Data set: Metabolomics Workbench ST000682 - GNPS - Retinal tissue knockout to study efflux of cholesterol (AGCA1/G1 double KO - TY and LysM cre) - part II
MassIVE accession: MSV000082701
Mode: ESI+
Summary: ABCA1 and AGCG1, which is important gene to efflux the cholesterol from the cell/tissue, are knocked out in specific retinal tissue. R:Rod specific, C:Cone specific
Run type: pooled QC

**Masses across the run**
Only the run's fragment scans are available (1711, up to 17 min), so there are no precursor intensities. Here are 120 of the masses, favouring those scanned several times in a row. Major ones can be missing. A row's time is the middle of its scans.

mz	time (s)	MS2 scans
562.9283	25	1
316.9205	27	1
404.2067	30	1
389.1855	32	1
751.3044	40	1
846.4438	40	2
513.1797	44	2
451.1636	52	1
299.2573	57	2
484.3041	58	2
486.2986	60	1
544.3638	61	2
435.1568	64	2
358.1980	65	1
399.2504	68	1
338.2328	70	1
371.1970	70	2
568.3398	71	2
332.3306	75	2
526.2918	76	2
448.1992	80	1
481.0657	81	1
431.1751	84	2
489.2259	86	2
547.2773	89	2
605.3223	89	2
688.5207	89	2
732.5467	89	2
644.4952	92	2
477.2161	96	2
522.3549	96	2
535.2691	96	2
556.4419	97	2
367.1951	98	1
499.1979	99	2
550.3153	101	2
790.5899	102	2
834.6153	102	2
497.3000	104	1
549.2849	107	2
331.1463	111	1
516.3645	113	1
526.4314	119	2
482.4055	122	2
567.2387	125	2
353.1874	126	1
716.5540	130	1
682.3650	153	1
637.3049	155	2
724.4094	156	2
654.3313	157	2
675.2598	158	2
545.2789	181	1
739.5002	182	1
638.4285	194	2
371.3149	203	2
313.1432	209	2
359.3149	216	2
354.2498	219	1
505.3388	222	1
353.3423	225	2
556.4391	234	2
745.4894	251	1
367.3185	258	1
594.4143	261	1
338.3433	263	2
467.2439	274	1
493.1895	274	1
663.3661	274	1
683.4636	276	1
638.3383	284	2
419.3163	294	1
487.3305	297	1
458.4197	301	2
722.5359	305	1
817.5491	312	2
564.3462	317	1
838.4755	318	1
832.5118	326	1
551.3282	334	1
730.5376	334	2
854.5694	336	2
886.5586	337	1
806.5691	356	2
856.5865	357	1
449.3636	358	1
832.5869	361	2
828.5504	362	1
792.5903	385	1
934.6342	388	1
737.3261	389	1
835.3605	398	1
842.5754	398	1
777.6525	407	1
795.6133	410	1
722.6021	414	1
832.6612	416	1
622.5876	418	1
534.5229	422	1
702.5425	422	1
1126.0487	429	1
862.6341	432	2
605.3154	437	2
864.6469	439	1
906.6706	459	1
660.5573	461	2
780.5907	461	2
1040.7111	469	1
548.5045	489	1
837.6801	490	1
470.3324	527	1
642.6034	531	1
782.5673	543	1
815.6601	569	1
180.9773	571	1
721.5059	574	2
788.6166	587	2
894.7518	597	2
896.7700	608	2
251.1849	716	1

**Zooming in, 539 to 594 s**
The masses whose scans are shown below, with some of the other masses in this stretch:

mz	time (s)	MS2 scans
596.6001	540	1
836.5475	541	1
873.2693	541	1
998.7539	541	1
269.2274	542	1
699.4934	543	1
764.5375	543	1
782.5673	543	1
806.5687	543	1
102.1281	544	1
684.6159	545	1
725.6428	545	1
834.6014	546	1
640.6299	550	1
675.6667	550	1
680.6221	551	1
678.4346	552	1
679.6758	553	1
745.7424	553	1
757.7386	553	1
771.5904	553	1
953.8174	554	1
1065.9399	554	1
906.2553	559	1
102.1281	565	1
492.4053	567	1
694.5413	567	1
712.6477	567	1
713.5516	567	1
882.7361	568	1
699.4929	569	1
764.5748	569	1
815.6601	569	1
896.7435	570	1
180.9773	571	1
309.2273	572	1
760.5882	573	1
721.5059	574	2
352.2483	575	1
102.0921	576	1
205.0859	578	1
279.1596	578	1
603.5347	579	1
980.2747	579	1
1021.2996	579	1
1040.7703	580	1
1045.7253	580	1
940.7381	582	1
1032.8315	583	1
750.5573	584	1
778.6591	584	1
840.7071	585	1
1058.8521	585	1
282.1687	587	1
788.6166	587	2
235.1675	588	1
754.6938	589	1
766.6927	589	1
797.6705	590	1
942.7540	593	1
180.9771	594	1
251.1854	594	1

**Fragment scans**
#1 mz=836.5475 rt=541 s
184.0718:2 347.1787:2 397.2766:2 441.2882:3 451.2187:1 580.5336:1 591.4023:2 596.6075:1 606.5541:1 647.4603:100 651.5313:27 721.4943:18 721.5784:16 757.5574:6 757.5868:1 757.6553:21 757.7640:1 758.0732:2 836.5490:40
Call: Best ion formula, uncertain: C46H79NO10P+. A better scan would help confirm this.

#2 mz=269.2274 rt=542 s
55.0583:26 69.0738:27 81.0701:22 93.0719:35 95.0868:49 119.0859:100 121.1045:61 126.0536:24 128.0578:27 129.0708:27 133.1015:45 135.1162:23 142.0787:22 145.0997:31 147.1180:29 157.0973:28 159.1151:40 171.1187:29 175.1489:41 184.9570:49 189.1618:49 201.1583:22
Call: Fragments with one fitting formula: 147.1180 C11H15+, 133.1015 C10H13+, 129.0708 C10H9+, 119.0859 C9H11+, 95.0868 C7H11+, 81.0701 C6H9+.

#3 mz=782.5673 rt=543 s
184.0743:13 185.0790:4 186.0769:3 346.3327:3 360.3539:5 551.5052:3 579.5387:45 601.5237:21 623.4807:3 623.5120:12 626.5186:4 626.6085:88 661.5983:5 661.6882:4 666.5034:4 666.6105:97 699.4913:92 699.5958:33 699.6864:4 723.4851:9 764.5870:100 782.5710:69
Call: Best ion formula, uncertain: C44H81NO8P+. A better scan would help confirm this.

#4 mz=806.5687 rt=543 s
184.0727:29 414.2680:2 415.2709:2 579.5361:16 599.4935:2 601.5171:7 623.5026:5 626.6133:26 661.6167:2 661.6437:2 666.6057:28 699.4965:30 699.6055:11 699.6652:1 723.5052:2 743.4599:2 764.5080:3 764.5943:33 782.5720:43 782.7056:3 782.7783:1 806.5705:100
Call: Lipid: PC 38:6 (C46H80NO8P, [M+H]+).
Peak formulas, by exact mass: 184.0727 C5H15NO4P+; 579.5361 C37H71O4+; 601.5171 C39H69O4+; 699.4965 C39H72O8P+; 806.5705 C46H81NO8P+ precursor

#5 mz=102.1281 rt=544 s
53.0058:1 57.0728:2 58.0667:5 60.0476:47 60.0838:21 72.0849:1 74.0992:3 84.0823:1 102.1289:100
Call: Best ion formula, uncertain: C6H16N+.

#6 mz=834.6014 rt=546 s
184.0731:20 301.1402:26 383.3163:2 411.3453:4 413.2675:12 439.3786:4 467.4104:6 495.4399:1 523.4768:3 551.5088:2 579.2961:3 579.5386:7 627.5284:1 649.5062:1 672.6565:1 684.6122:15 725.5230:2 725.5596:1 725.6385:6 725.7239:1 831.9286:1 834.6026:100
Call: Level 3: PC 40:6 | C48H84NO8P | [M+H]+. Sum composition; the individual chains are not resolved.
Peak formulas, by exact mass: 184.0731 C5H15NO4P+; 301.1402 C11H26O7P+; 383.3163 C23H43O4+; 411.3453 C25H47O4+; 439.3786 C27H51O4+; 467.4104 C29H55O4+; 523.4768 C36H61NO+•; 834.6026 C48H85NO8P+ precursor

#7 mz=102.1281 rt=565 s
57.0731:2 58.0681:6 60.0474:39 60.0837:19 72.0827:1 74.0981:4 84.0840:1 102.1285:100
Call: Best ion formula, uncertain: C6H16N+.

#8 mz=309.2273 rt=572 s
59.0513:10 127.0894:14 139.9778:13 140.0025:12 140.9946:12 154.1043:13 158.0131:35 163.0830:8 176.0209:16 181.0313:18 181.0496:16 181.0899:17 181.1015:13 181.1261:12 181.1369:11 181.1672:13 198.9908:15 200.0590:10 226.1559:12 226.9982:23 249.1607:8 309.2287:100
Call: No confident match or formula.

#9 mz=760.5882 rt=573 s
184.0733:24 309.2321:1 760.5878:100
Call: Likely the lipid PC 34:1 (C42H82NO8P, [M+H]+). A better scan would help confirm this.
Peak formulas, by exact mass: 184.0733 C5H15NO4P+; 760.5878 C42H83NO8P+ precursor

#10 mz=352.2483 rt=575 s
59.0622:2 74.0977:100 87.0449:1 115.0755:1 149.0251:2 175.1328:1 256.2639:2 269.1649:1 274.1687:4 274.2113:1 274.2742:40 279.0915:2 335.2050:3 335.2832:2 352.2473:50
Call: The ion is C20H34NO4+. A better scan would help confirm this.

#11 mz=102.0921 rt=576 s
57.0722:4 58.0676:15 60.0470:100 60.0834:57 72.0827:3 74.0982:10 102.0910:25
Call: Best ion formula, uncertain: C5H12NO+.

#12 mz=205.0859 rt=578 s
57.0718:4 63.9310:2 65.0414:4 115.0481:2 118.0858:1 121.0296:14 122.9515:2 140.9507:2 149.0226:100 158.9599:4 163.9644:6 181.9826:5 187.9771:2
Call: The ion is C12H13O3+. Class: Benzene and substituted derivatives. Possibly formed in the source.
Peak formulas, by exact mass: 121.0296 C7H5O2+ (loss of C5H8O); 149.0226 C8H5O3+ (loss of C4H8)

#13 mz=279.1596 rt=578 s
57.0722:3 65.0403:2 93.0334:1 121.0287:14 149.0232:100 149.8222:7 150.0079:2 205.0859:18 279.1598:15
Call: [M+H]+ of C16H22O4; probably Dibutyl phthalate, CCCCOC(=O)c1ccccc1C(=O)OCCCC or a near isomer. Class: Benzene and substituted derivatives.
Peak formulas, by exact mass: 121.0287 C7H5O2+; 149.0232 C8H5O3+; 205.0859 C12H13O3+ (loss of C4H10O); 279.1598 C16H23O4+ precursor

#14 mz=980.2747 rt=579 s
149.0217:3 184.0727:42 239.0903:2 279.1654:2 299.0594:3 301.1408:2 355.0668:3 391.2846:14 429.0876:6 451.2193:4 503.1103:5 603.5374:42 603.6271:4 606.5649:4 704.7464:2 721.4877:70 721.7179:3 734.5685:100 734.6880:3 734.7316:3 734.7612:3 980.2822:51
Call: Reads as siloxane background ion. A better scan would help confirm this.

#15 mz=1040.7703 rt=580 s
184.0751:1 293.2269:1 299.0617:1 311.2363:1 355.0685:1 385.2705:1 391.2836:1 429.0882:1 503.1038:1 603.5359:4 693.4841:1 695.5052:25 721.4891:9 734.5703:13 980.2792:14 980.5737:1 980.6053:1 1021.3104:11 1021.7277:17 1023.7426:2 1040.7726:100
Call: Best ion formula, uncertain: C67H103NNaO6+. This ion alone may not settle the call.

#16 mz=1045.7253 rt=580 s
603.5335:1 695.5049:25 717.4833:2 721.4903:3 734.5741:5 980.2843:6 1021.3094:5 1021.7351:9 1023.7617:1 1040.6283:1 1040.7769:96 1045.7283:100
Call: Best ion formula, uncertain: C69H98NaO6+.

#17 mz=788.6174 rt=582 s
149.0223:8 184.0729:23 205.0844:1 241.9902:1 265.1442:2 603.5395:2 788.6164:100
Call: PC 36:1, C44H86NO8P, [M+H]+; phosphatidylcholine by its class-specific fragments. Only the total of carbons and double bonds is known.
Peak formulas, by exact mass: 184.0729 C5H15NO4P+; 265.1442 C15H21O4+; 788.6164 C44H87NO8P+ precursor

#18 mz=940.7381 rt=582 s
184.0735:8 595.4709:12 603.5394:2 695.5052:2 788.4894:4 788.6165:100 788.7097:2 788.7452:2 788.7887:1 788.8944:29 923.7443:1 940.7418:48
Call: A weak lead: PS 48:1, C54H104NO10P, [M+H-H2O]+.
Peak formulas, by exact mass: 184.0735 C5H15NO4P+; 595.4709 C32H68O7P+; 788.6165 C44H87NO8P+; 940.7418 C54H103NO9P+ precursor

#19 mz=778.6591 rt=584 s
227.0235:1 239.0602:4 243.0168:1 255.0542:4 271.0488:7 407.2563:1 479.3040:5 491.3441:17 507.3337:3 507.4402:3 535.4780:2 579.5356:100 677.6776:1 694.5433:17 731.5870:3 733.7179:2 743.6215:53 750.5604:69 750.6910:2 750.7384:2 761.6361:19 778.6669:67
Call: Neutral losses: NH3 to 761.6361, H2O + NH3 to 743.6215.

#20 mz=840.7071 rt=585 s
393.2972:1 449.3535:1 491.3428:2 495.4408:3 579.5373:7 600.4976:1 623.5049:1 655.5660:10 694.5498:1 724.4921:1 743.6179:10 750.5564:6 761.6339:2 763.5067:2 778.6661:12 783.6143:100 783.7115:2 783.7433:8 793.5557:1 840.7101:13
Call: Best ion formula, uncertain: C53H94NO6+. A better scan would help confirm this. Some main peaks are unassigned, so the spectrum may be mixed.

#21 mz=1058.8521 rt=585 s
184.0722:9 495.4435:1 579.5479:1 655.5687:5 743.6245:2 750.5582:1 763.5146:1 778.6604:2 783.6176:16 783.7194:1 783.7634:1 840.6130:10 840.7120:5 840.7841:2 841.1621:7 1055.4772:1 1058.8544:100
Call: Best ion formula, uncertain: C64H117NO8P+.

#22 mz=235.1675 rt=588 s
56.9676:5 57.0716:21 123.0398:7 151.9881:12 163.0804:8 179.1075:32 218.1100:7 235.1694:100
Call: Tentatively 3,5-Ditert-butyl-4-hydroxybenzaldehyde, CC(C)(C)c1cc(C=O)cc(C(C)(C)C)c1O or a related isomer (C15H22O2, [M+H]+).

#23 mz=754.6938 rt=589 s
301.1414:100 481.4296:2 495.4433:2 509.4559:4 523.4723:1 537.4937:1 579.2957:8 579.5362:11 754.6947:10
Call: The ion is C46H92NO6+. A better scan would help confirm this.

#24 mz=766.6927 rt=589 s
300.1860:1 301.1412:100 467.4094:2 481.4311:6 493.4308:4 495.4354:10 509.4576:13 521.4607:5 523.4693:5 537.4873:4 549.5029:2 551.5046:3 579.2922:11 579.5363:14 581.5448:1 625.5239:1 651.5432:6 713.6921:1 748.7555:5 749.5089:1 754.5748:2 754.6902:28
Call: The ion is C47H92NO6+. A better scan would help confirm this.

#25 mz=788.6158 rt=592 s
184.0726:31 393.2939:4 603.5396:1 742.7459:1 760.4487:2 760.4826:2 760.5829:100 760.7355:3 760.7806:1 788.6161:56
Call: C44H87NO8P+; most likely C44H86NO8P as [M+H]+. No structure assigned. Class: Glycerophospholipids.
Peak formulas, by exact mass: 184.0726 C5H15NO4P+; 760.5829 C42H83NO8P+ (loss of C2H4); 788.6161 C44H87NO8P+ precursor

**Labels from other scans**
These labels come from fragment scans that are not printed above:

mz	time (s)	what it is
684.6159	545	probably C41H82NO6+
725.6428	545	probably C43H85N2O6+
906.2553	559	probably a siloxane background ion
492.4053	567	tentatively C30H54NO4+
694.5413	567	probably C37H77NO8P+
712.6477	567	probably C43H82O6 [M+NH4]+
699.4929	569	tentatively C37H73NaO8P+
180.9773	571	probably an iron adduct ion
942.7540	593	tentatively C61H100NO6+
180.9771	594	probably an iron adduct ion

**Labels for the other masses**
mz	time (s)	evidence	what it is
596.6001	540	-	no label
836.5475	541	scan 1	tentatively C46H79NO10P+
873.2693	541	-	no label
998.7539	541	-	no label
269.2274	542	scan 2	no label
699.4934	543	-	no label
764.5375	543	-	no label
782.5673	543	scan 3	tentatively C44H81NO8P+
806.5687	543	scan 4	PC 38:6, C46H80NO8P [M+H]+
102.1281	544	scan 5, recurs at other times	tentatively C6H16N+ (perhaps background, or a peak's tail)
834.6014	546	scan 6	PC 40:6, C48H84NO8P [M+H]+
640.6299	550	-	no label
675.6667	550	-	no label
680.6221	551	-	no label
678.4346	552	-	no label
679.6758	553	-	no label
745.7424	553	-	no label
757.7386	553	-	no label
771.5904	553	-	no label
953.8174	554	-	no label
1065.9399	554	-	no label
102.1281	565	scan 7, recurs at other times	tentatively C6H16N+ (perhaps background, or a peak's tail)
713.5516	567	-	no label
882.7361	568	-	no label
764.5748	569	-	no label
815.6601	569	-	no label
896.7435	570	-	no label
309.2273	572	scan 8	no label
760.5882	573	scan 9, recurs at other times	likely PC 34:1, C42H82NO8P [M+H]+ (perhaps background, or a peak's tail)
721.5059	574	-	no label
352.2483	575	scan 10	probably C20H34NO4+
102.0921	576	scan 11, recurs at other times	tentatively C5H12NO+ (perhaps background, or a peak's tail)
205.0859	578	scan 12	C12H13O3+
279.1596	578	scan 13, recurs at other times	likely Dibutyl phthalate or an isomer, C16H22O4 [M+H]+, usually a lab contaminant (perhaps background, or a peak's tail)
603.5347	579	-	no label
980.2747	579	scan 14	probably a siloxane background ion
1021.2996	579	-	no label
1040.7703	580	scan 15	tentatively C67H103NNaO6+
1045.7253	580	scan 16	tentatively C69H98NaO6+
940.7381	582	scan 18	tentatively PS 48:1, C54H104NO10P [M+H-H2O]+
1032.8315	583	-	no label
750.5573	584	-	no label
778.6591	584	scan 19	no label
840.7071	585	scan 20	tentatively C53H94NO6+ (the spectrum may be mixed)
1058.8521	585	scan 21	tentatively C64H117NO8P+
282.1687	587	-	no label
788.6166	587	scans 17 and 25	PC 36:1, C44H86NO8P [M+H]+
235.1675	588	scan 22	tentatively 3,5-Ditert-butyl-4-hydroxybenzaldehyde or an isomer, C15H22O2 [M+H]+, usually a lab contaminant
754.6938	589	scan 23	probably C46H92NO6+
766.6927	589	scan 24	probably C47H92NO6+
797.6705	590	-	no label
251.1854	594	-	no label